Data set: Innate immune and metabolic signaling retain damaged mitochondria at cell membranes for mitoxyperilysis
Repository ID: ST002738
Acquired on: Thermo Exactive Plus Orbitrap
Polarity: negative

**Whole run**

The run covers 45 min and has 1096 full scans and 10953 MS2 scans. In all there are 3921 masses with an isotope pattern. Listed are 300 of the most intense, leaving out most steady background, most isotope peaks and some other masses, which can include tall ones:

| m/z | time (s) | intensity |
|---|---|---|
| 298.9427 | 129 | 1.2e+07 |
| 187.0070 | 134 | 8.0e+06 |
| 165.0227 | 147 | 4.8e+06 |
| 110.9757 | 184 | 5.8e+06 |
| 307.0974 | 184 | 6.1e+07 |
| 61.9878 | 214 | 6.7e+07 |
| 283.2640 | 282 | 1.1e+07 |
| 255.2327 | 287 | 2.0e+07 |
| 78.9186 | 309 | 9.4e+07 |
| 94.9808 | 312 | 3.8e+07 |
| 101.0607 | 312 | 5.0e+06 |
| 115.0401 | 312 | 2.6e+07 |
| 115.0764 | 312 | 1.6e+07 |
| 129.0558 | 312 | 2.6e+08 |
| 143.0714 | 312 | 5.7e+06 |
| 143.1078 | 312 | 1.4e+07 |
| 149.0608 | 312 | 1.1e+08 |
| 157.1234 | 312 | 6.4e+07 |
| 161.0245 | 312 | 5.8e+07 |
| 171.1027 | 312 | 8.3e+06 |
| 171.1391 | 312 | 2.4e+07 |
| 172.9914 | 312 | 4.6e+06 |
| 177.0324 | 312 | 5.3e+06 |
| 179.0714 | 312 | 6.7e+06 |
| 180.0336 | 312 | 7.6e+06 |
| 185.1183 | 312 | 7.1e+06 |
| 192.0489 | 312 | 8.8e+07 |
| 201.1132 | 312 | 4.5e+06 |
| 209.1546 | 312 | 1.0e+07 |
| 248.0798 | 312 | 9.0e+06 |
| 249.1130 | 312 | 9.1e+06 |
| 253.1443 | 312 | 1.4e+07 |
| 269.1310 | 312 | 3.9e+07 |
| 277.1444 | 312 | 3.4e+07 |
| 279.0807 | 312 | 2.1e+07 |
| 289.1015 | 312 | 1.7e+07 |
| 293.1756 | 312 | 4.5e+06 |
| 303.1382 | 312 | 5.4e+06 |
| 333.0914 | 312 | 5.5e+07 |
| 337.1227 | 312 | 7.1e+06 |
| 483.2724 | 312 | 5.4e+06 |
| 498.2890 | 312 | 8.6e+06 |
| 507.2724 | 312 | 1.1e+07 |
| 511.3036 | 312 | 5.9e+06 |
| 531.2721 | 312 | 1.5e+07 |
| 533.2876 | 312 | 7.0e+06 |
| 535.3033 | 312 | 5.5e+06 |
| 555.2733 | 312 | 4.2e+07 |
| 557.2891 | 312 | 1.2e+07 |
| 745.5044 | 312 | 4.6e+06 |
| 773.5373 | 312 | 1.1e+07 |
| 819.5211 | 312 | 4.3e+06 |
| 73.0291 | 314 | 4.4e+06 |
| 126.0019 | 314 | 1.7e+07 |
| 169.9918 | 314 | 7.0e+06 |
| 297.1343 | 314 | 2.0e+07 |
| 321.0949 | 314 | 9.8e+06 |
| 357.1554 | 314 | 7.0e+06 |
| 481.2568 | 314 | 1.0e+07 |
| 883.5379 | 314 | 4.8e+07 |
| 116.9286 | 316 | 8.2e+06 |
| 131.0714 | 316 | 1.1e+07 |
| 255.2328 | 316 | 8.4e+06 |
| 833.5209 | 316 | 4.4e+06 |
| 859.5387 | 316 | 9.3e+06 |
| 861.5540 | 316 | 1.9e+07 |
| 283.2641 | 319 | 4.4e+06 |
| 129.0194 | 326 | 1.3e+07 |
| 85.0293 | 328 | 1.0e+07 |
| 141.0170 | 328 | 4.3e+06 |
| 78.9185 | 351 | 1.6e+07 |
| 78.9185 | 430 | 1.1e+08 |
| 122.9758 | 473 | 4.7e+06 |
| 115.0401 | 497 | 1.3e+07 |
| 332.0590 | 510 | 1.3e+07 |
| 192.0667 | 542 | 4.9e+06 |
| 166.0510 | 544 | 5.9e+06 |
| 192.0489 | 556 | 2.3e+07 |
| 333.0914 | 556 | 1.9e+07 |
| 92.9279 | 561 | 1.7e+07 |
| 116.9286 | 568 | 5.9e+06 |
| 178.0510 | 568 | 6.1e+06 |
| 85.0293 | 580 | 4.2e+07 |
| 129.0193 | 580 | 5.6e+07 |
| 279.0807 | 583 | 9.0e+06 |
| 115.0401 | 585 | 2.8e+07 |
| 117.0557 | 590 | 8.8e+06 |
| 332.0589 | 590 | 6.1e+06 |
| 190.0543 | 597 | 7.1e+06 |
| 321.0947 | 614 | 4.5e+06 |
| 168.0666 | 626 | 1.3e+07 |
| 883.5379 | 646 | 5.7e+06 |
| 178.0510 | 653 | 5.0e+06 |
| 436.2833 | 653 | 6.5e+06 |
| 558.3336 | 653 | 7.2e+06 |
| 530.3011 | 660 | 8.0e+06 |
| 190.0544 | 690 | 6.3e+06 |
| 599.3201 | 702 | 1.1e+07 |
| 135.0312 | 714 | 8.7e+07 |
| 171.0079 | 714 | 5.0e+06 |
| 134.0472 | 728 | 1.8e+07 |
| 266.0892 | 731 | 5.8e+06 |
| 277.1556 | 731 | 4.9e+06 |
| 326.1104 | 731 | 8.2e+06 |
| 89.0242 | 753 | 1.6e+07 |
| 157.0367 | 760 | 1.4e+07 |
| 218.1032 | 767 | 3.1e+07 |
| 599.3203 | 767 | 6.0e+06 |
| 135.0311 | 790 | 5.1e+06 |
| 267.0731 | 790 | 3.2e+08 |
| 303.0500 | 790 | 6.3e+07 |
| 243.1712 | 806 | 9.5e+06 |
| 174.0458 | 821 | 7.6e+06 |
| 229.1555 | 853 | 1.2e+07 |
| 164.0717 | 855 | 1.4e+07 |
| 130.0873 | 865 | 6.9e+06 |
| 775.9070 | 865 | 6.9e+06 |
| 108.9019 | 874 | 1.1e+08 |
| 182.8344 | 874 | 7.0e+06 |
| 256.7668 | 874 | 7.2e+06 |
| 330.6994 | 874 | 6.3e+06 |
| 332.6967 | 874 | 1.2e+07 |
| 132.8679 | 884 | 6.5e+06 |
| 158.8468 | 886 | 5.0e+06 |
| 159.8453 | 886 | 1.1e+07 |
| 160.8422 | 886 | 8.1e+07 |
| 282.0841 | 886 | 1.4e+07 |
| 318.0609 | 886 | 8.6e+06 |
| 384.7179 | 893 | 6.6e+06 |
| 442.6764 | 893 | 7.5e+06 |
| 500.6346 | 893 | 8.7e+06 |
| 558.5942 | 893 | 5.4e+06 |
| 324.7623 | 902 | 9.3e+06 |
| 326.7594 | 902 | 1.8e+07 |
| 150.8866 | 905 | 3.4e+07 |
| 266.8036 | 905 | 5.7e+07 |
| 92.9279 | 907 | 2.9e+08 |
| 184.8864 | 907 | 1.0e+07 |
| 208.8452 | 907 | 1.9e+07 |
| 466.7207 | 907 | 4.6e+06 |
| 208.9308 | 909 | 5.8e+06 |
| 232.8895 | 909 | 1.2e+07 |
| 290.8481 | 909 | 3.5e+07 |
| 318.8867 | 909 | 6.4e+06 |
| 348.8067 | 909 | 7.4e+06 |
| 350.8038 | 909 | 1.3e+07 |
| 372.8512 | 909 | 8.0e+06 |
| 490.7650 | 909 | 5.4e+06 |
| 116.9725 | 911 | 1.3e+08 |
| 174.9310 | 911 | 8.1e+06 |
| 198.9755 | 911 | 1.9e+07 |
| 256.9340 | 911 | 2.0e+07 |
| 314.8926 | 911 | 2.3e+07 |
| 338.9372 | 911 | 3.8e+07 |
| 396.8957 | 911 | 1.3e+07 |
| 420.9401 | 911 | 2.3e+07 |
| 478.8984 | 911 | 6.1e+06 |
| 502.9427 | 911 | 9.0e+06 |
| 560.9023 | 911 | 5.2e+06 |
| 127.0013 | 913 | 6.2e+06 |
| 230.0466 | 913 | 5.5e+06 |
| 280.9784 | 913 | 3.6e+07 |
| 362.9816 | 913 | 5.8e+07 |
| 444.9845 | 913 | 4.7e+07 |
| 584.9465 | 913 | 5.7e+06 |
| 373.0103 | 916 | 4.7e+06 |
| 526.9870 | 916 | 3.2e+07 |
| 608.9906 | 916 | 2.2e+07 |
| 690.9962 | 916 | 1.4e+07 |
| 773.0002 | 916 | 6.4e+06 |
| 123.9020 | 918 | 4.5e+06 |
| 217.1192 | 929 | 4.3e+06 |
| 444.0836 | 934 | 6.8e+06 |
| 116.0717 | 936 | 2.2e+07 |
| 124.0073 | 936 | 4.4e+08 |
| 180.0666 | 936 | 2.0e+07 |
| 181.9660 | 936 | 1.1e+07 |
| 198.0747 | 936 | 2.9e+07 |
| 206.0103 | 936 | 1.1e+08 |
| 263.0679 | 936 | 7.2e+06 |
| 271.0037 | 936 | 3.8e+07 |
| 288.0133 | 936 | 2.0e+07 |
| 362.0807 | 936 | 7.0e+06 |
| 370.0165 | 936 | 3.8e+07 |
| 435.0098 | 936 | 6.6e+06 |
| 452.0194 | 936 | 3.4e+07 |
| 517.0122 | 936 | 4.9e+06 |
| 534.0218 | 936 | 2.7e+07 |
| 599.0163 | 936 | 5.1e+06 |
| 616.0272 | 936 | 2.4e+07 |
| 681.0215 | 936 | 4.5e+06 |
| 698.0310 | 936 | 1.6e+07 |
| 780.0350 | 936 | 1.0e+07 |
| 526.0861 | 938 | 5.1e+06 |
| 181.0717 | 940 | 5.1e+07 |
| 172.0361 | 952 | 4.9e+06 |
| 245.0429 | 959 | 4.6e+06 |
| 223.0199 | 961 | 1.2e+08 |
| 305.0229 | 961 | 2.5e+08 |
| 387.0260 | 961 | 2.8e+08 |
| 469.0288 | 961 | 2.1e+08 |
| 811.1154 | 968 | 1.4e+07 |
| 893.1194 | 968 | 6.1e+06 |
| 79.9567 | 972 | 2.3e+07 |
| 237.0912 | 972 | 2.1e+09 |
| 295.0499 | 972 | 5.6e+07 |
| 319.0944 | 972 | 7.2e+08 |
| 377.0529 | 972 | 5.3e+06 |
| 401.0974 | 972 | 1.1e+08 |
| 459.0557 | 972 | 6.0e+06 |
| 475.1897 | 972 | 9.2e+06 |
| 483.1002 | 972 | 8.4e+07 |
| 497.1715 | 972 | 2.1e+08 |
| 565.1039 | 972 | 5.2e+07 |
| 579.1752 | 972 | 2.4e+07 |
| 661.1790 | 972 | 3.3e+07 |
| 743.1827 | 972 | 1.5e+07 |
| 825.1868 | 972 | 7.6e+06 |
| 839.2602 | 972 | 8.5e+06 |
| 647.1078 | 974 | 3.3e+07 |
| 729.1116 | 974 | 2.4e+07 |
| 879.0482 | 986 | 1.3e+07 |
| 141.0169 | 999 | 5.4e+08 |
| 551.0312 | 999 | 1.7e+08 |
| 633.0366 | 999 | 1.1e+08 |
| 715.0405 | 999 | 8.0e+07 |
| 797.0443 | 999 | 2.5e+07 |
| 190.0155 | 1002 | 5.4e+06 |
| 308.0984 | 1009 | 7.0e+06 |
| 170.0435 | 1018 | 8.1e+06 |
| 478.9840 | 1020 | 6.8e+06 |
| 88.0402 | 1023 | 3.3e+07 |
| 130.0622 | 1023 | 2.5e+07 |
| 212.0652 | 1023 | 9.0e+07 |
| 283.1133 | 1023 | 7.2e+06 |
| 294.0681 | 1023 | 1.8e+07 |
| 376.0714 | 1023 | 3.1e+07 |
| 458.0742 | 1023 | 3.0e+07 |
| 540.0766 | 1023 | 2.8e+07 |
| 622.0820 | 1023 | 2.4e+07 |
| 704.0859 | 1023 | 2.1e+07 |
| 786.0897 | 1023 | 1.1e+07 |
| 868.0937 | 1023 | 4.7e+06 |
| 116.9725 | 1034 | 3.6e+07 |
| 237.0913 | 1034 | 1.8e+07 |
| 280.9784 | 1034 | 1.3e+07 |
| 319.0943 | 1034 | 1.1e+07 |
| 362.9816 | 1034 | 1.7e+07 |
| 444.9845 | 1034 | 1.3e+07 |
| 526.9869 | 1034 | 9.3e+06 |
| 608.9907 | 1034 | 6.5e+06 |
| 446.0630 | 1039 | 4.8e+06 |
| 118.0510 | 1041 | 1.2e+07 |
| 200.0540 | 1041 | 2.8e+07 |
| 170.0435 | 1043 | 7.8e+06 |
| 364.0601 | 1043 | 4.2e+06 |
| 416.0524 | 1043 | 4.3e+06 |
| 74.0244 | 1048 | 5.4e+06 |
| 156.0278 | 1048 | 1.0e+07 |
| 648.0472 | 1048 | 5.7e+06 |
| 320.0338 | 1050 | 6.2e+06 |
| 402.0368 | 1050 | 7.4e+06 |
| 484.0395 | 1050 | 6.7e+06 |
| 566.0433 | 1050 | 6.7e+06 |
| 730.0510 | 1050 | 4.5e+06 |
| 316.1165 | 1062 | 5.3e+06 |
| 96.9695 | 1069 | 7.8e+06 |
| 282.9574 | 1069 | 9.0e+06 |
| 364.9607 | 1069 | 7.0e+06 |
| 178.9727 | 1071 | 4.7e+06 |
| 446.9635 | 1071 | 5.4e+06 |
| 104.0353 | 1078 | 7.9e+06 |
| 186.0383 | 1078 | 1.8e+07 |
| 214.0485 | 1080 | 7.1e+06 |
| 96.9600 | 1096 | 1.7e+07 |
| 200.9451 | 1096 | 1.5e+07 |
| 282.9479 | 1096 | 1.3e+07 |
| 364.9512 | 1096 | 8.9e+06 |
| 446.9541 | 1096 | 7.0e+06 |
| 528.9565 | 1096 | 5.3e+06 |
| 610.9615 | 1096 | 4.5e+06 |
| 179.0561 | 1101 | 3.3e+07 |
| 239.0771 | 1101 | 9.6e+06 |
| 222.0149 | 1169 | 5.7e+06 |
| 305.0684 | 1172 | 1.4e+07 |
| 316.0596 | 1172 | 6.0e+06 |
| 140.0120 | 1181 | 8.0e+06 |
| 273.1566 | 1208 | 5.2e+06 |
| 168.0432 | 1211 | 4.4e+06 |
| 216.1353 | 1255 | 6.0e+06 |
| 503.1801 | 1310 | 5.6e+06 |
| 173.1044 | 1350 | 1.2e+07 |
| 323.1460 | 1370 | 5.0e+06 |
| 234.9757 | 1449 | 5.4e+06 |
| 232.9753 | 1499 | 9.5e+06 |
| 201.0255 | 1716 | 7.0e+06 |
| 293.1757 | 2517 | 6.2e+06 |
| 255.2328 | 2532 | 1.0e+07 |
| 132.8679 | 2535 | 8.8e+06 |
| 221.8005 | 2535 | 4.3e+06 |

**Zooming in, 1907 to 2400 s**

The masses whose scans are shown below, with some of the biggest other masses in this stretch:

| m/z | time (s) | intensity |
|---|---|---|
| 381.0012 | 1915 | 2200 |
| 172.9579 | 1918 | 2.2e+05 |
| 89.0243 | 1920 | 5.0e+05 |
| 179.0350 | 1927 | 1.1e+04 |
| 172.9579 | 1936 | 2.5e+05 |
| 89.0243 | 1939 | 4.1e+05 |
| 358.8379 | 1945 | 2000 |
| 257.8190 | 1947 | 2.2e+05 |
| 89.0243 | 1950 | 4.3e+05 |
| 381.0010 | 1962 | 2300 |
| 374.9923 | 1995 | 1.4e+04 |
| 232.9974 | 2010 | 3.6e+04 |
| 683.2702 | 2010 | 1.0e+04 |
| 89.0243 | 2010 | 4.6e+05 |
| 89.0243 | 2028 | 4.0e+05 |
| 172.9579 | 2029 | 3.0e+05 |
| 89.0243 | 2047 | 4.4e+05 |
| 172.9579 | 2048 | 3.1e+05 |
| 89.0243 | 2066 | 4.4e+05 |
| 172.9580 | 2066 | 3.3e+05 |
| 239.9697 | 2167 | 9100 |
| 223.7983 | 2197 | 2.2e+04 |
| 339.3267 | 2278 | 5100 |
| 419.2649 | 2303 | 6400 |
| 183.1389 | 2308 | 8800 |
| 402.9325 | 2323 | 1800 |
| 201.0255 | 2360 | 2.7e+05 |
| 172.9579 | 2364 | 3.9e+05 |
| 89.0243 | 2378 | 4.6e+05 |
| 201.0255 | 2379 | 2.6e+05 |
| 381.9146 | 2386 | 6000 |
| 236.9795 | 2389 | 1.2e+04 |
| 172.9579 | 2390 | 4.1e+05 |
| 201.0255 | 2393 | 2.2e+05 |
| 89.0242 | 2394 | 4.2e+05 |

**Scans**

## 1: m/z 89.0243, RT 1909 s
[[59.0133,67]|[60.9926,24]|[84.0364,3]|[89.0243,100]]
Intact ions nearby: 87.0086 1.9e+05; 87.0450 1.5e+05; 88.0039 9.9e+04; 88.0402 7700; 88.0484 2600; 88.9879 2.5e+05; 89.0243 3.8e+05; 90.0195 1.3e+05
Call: Best ion formula, uncertain: C3H5O3-.
Peak assignments: m/z 89.0243 C3H5O3- precursor | m/z 60.9926 CHO3- (C2H4 lost) | m/z 59.0133 C2H3O2- (CH2O lost)

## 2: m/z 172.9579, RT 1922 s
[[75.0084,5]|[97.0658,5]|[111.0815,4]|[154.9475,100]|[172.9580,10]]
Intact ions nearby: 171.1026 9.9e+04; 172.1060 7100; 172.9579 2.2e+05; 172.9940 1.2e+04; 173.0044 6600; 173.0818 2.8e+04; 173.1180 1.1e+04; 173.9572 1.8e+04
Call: Likely inorganic or metal-containing ion.

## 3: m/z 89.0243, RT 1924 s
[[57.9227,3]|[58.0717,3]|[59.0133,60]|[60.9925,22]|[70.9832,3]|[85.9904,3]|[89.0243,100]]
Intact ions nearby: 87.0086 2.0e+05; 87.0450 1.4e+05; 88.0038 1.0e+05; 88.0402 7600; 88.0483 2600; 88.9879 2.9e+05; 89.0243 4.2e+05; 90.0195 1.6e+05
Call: Likely formula C3H6O3 ([M-H]-, ion C3H5O3-).
Ranked candidates for C3H6O3 [M-H]-: 3-hydroxypropionic acid, O=C(O)CCO 49% | Dihydroxyacetone, O=C(CO)CO 14% | oxetane-2,2-diol, OC1(O)CCO1 3% | not listed 34%
Peak assignments: m/z 89.0243 C3H5O3- precursor | m/z 60.9925 CHO3- (C2H4 lost) | m/z 59.0133 C2H3O2- (CH2O lost)

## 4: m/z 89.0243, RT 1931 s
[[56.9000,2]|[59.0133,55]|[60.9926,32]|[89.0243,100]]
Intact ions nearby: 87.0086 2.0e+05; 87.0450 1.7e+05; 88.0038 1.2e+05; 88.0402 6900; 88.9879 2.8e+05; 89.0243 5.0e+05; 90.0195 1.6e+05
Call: Best ion formula, uncertain: C3H5O3-.
Ranked candidates for C3H6O3 [M-H]-: oxetane-2,2-diol, OC1(O)CCO1 4% | 2-methyloxirane-2,3-diol, CC1(O)OC1O 4% | Methoxyacetic acid, COCC(=O)O 4% | not listed 88%
Peak assignments: m/z 89.0243 C3H5O3- precursor | m/z 60.9926 CHO3- (C2H4 lost) | m/z 59.0133 C2H3O2- (CH2O lost)

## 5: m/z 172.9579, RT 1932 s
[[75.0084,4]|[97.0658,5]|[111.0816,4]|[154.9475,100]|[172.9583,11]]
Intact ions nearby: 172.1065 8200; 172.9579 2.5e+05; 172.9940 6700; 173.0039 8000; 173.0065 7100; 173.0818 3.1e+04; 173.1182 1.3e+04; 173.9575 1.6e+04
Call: Likely inorganic or metal-containing ion.

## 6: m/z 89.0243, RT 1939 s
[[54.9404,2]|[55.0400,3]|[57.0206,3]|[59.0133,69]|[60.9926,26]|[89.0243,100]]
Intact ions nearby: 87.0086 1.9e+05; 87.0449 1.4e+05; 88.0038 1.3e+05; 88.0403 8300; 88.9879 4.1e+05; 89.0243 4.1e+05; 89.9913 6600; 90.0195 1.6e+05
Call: Likely formula C3H6O3 ([M-H]-, ion C3H5O3-). The spectrum may be mixed.
Ranked candidates for C3H6O3 [M-H]-: 3-hydroxypropionic acid, O=C(O)CCO 49% | Dihydroxyacetone, O=C(CO)CO 14% | oxetane-2,2-diol, OC1(O)CCO1 3% | not listed 34%
Peak assignments: m/z 89.0243 C3H5O3- precursor | m/z 60.9926 CHO3- (C2H4 lost) | m/z 59.0133 C2H3O2- (CH2O lost)

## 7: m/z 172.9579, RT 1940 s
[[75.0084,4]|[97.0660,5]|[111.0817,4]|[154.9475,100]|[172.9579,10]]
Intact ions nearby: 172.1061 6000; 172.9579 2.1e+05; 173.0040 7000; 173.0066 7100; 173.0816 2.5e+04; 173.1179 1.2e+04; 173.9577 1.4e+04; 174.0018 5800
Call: Likely inorganic or metal-containing ion.

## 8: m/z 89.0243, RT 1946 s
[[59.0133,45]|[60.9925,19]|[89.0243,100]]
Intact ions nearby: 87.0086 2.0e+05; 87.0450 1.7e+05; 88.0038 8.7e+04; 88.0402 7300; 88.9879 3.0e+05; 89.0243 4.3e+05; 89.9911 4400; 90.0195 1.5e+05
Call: Likely formula C3H6O3 ([M-H]-, ion C3H5O3-).
Ranked candidates for C3H6O3 [M-H]-: 3-hydroxypropionic acid, O=C(O)CCO 49% | Dihydroxyacetone, O=C(CO)CO 14% | oxetane-2,2-diol, OC1(O)CCO1 3% | not listed 34%
Peak assignments: m/z 89.0243 C3H5O3- precursor | m/z 60.9925 CHO3- (C2H4 lost) | m/z 59.0133 C2H3O2- (CH2O lost)

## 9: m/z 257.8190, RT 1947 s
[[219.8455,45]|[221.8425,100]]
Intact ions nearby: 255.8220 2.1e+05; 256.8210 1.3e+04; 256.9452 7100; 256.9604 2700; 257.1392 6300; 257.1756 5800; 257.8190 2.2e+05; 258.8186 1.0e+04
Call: Likely inorganic or metal-containing ion.

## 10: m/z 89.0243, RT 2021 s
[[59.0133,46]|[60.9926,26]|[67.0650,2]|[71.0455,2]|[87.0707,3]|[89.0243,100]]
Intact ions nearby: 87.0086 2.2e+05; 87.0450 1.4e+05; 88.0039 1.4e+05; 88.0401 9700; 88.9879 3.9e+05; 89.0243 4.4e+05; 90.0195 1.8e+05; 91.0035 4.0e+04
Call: Best ion formula, uncertain: C3H5O3-.
Peak assignments: m/z 89.0243 C3H5O3- precursor | m/z 60.9926 CHO3- (C2H4 lost) | m/z 59.0133 C2H3O2- (CH2O lost)

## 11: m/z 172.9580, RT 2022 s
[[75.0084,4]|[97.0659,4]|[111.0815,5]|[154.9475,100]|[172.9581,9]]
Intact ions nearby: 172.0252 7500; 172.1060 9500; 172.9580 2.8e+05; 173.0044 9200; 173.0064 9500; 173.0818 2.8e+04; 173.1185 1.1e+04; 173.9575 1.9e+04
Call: Likely inorganic or metal-containing ion.

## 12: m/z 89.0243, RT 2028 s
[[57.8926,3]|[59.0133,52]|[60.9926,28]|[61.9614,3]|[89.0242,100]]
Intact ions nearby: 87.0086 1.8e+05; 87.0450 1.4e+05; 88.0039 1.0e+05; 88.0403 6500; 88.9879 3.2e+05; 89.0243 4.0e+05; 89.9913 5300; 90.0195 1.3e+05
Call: Likely formula C3H6O3 ([M-H]-, ion C3H5O3-). This scan alone may not settle the call.
Ranked candidates for C3H6O3 [M-H]-: Methoxyacetic acid, COCC(=O)O 13% | 2-methyloxirane-2,3-diol, CC1(O)OC1O 9% | oxetane-2,3-diol, OC1COC1O 8% | oxetane-2,2-diol, OC1(O)CCO1 8% | oxetane-2,4-diol, OC1CC(O)O1 7% | not listed 55%
Peak assignments: m/z 89.0242 C3H5O3- precursor | m/z 60.9926 CHO3- (C2H4 lost) | m/z 59.0133 C2H3O2- (CH2O lost)

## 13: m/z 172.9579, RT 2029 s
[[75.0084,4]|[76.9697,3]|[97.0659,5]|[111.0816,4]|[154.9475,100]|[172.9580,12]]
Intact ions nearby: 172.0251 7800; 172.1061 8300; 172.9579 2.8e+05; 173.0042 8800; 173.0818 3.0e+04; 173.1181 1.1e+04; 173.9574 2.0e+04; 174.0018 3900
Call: Likely inorganic or metal-containing ion.

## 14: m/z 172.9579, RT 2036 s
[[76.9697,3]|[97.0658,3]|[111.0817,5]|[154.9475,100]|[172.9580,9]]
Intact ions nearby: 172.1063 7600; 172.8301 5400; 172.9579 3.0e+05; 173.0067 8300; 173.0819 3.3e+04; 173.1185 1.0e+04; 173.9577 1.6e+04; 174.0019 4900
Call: Likely inorganic or metal-containing ion.

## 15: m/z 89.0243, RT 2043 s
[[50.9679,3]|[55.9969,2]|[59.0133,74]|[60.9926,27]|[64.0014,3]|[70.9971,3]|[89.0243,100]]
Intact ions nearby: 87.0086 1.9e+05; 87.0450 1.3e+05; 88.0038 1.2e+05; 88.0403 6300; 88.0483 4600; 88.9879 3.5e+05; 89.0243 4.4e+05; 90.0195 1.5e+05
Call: Likely formula C3H6O3 ([M-H]-, ion C3H5O3-).
Ranked candidates for C3H6O3 [M-H]-: 2-methyloxirane-2,3-diol, CC1(O)OC1O 17% | 3-hydroxypropionic acid, O=C(O)CCO 10% | oxetane-2,2-diol, OC1(O)CCO1 10% | Methoxyacetic acid, COCC(=O)O 9% | not listed 54%
Peak assignments: m/z 89.0243 C3H5O3- precursor | m/z 60.9926 CHO3- (C2H4 lost) | m/z 59.0133 C2H3O2- (CH2O lost)

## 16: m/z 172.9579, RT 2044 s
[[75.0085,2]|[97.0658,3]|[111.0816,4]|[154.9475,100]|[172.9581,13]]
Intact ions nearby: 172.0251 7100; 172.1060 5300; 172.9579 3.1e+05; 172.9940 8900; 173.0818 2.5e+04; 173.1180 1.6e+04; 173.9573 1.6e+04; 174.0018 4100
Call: Likely inorganic or metal-containing ion. This scan alone may not settle the call.

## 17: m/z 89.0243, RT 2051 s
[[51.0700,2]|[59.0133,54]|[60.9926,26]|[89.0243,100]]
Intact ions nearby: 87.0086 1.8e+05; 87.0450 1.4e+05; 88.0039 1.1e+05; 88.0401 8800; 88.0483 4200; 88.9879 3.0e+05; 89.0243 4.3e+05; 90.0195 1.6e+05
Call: Likely formula C3H6O3 ([M-H]-, ion C3H5O3-).
Ranked candidates for C3H6O3 [M-H]-: oxetane-2,2-diol, OC1(O)CCO1 13% | Methoxyacetic acid, COCC(=O)O 11% | 2-methyloxirane-2,3-diol, CC1(O)OC1O 11% | Glyceraldehyde, O=CC(O)CO 8% | not listed 57%
Peak assignments: m/z 89.0243 C3H5O3- precursor | m/z 60.9926 CHO3- (C2H4 lost) | m/z 59.0133 C2H3O2- (CH2O lost)

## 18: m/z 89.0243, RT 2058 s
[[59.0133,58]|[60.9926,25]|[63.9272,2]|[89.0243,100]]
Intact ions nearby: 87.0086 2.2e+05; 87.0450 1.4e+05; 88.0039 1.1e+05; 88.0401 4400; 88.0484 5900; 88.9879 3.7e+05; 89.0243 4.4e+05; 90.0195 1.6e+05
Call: Likely formula C3H6O3 ([M-H]-, ion C3H5O3-). This scan alone may not settle the call.
Ranked candidates for C3H6O3 [M-H]-: 3-hydroxypropionic acid, O=C(O)CCO 13% | oxetane-2,2-diol, OC1(O)CCO1 7% | Methoxyacetic acid, COCC(=O)O 5% | 2-methyloxirane-2,3-diol, CC1(O)OC1O 5% | 2-(hydroxymethyl)oxiran-2-ol, OCC1(O)CO1 5% | not listed 65%
Peak assignments: m/z 89.0243 C3H5O3- precursor | m/z 60.9926 CHO3- (C2H4 lost) | m/z 59.0133 C2H3O2- (CH2O lost)

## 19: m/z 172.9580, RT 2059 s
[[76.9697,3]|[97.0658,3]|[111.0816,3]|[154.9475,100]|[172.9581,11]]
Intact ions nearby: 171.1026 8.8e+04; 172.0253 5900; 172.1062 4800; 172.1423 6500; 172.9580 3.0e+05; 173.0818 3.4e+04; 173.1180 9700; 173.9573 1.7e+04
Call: Likely inorganic or metal-containing ion.

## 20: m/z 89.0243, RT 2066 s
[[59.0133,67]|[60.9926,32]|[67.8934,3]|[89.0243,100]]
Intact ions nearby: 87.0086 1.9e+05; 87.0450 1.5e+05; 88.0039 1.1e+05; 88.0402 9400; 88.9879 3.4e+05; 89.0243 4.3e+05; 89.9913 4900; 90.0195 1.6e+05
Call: Likely formula C3H6O3 ([M-H]-, ion C3H5O3-).
Ranked candidates for C3H6O3 [M-H]-: 2-methyloxirane-2,3-diol, CC1(O)OC1O 19% | oxetane-2,2-diol, OC1(O)CCO1 9% | Methoxyacetic acid, COCC(=O)O 8% | Glyceraldehyde, O=CC(O)CO 7% | not listed 57%
Peak assignments: m/z 89.0243 C3H5O3- precursor | m/z 60.9926 CHO3- (C2H4 lost) | m/z 59.0133 C2H3O2- (CH2O lost)

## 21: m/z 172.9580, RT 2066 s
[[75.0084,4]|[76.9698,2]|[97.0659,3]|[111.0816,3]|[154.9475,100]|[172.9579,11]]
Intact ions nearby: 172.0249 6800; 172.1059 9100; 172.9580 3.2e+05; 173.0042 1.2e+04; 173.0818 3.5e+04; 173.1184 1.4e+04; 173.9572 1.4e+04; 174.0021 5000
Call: Likely inorganic or metal-containing ion.

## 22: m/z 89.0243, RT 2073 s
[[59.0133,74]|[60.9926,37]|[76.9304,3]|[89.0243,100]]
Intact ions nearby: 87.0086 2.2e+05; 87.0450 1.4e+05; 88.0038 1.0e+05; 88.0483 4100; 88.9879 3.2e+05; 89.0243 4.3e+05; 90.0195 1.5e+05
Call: Likely formula C3H6O3 ([M-H]-, ion C3H5O3-).
Ranked candidates for C3H6O3 [M-H]-: oxetane-2,2-diol, OC1(O)CCO1 4% | Methoxyacetic acid, COCC(=O)O 4% | 2-methyloxirane-2,3-diol, CC1(O)OC1O 4% | 2-(hydroxymethyl)oxiran-2-ol, OCC1(O)CO1 3% | not listed 85%
Peak assignments: m/z 89.0243 C3H5O3- precursor | m/z 60.9926 CHO3- (C2H4 lost) | m/z 59.0133 C2H3O2- (CH2O lost)

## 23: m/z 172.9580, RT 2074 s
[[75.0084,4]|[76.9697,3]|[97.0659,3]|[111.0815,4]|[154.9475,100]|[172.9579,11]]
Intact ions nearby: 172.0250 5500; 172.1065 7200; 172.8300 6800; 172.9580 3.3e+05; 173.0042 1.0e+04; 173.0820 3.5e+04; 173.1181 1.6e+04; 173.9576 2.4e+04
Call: Likely inorganic or metal-containing ion.

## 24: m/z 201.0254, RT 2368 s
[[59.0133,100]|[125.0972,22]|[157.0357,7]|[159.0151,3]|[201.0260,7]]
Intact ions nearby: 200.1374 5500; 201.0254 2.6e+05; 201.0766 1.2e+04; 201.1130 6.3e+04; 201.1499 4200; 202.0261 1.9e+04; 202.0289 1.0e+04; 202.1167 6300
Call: No annotation.

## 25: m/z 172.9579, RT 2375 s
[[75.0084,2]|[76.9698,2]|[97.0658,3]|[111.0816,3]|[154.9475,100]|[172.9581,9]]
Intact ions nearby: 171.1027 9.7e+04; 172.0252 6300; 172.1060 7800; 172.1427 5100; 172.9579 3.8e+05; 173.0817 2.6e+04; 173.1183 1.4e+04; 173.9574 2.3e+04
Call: Likely inorganic or metal-containing ion.

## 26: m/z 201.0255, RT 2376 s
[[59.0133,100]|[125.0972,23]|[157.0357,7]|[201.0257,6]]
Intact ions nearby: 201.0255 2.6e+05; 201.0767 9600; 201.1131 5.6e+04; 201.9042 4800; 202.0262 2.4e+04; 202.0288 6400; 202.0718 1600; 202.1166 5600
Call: No annotation.

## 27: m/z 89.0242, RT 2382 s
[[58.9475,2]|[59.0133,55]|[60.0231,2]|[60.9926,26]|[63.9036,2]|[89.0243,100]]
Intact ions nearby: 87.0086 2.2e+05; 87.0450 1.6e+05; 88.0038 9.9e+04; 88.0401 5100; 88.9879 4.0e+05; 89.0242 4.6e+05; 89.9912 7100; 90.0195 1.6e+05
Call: Best ion formula, uncertain: C3H5O3-.
Peak assignments: m/z 89.0243 C3H5O3- precursor | m/z 60.9926 CHO3- (C2H4 lost) | m/z 59.0133 C2H3O2- (CH2O lost)

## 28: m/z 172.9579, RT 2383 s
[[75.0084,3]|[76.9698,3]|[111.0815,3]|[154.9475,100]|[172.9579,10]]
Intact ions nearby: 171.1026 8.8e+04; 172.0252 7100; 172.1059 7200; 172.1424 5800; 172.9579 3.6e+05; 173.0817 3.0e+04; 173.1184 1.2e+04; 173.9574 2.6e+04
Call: Likely inorganic or metal-containing ion.

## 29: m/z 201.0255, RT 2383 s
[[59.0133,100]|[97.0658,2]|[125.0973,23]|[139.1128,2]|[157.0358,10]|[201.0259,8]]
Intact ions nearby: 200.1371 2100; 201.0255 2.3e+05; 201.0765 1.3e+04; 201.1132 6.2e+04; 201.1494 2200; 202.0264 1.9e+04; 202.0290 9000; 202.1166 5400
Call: Neutral losses: CO2 to 157.0358.

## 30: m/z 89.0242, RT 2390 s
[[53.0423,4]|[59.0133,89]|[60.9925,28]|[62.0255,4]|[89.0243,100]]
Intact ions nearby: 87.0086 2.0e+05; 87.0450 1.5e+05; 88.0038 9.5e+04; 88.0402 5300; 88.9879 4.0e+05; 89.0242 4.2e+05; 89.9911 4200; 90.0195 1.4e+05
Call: Best ion formula, uncertain: C3H5O3-.
Ranked candidates for C3H6O3 [M-H]-: Methoxyacetic acid, COCC(=O)O 4% | oxetane-2,2-diol, OC1(O)CCO1 4% | 2-methyloxirane-2,3-diol, CC1(O)OC1O 4% | not listed 88%
Peak assignments: m/z 89.0243 C3H5O3- precursor | m/z 60.9925 CHO3- (C2H4 lost) | m/z 59.0133 C2H3O2- (CH2O lost)

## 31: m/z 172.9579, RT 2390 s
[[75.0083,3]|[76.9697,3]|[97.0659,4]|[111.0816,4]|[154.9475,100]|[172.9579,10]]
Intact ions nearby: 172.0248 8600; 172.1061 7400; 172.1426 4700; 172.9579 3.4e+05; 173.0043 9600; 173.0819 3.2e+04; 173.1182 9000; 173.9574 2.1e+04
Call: Likely inorganic or metal-containing ion.

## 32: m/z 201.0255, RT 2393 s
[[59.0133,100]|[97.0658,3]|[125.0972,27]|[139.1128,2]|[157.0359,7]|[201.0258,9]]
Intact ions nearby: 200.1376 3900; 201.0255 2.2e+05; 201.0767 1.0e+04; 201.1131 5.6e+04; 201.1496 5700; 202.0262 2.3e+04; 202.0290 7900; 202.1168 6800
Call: Not annotated.

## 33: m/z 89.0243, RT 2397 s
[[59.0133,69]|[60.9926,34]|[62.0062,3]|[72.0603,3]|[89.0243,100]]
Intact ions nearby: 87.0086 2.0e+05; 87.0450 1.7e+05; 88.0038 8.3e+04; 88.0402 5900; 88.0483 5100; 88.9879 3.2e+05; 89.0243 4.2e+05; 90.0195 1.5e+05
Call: Likely formula C3H6O3 ([M-H]-, ion C3H5O3-).
Ranked candidates for C3H6O3 [M-H]-: 2-methyloxirane-2,3-diol, CC1(O)OC1O 21% | oxetane-2,2-diol, OC1(O)CCO1 9% | Methoxyacetic acid, COCC(=O)O 8% | Glyceraldehyde, O=CC(O)CO 6% | not listed 56%
Peak assignments: m/z 89.0243 C3H5O3- precursor | m/z 60.9926 CHO3- (C2H4 lost) | m/z 59.0133 C2H3O2- (CH2O lost)

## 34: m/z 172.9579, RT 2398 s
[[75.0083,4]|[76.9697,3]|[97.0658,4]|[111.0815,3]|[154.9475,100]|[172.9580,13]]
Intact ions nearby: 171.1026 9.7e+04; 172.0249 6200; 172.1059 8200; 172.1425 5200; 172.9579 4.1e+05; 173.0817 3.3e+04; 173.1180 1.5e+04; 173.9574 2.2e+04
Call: Likely inorganic or metal-containing ion.

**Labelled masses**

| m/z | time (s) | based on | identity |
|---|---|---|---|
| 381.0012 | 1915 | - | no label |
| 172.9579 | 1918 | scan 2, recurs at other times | probably an inorganic or metal-containing ion (perhaps background, or a peak's tail) |
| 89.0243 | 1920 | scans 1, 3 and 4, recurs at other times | probably C3H6O3 [M-H]- (perhaps background, or a peak's tail) |
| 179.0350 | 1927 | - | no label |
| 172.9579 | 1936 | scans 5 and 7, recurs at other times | probably an inorganic or metal-containing ion (perhaps background, or a peak's tail) |
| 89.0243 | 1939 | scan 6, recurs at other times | probably C3H6O3 [M-H]- (the spectrum may be mixed) (perhaps background, or a peak's tail) |
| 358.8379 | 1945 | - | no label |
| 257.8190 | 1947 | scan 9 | probably an inorganic or metal-containing ion |
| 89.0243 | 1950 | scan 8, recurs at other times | probably C3H6O3 [M-H]- (perhaps background, or a peak's tail) |
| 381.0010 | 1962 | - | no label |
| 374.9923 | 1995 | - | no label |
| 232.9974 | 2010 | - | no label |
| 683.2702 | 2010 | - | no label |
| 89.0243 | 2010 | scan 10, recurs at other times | tentatively C3H5O3- (perhaps background, or a peak's tail) |
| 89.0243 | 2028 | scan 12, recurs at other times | probably C3H6O3 [M-H]- (perhaps background, or a peak's tail) |
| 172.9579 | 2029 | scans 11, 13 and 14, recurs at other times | probably an inorganic or metal-containing ion (perhaps background, or a peak's tail) |
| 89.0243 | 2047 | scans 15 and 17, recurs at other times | probably C3H6O3 [M-H]- (perhaps background, or a peak's tail) |
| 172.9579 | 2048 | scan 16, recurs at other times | probably an inorganic or metal-containing ion (perhaps background, or a peak's tail) |
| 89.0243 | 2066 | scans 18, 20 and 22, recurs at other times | probably C3H6O3 [M-H]- (perhaps background, or a peak's tail) |
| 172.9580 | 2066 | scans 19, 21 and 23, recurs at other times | probably an inorganic or metal-containing ion (perhaps background, or a peak's tail) |
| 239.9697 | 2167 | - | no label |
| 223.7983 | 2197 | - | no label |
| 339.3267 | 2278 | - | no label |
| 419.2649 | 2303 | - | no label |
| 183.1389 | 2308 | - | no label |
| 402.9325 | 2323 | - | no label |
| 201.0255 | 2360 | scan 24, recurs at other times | no label (perhaps background, or a peak's tail) |
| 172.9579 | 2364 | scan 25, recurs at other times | probably an inorganic or metal-containing ion (perhaps background, or a peak's tail) |
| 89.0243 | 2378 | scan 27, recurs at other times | tentatively C3H5O3- (perhaps background, or a peak's tail) |
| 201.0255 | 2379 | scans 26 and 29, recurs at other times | no label (perhaps background, or a peak's tail) |
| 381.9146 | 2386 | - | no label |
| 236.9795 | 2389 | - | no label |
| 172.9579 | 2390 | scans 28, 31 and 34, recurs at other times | probably an inorganic or metal-containing ion (perhaps background, or a peak's tail) |
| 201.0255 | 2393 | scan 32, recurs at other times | no label (perhaps background, or a peak's tail) |
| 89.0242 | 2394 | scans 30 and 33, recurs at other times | probably C3H6O3 [M-H]- (perhaps background, or a peak's tail) |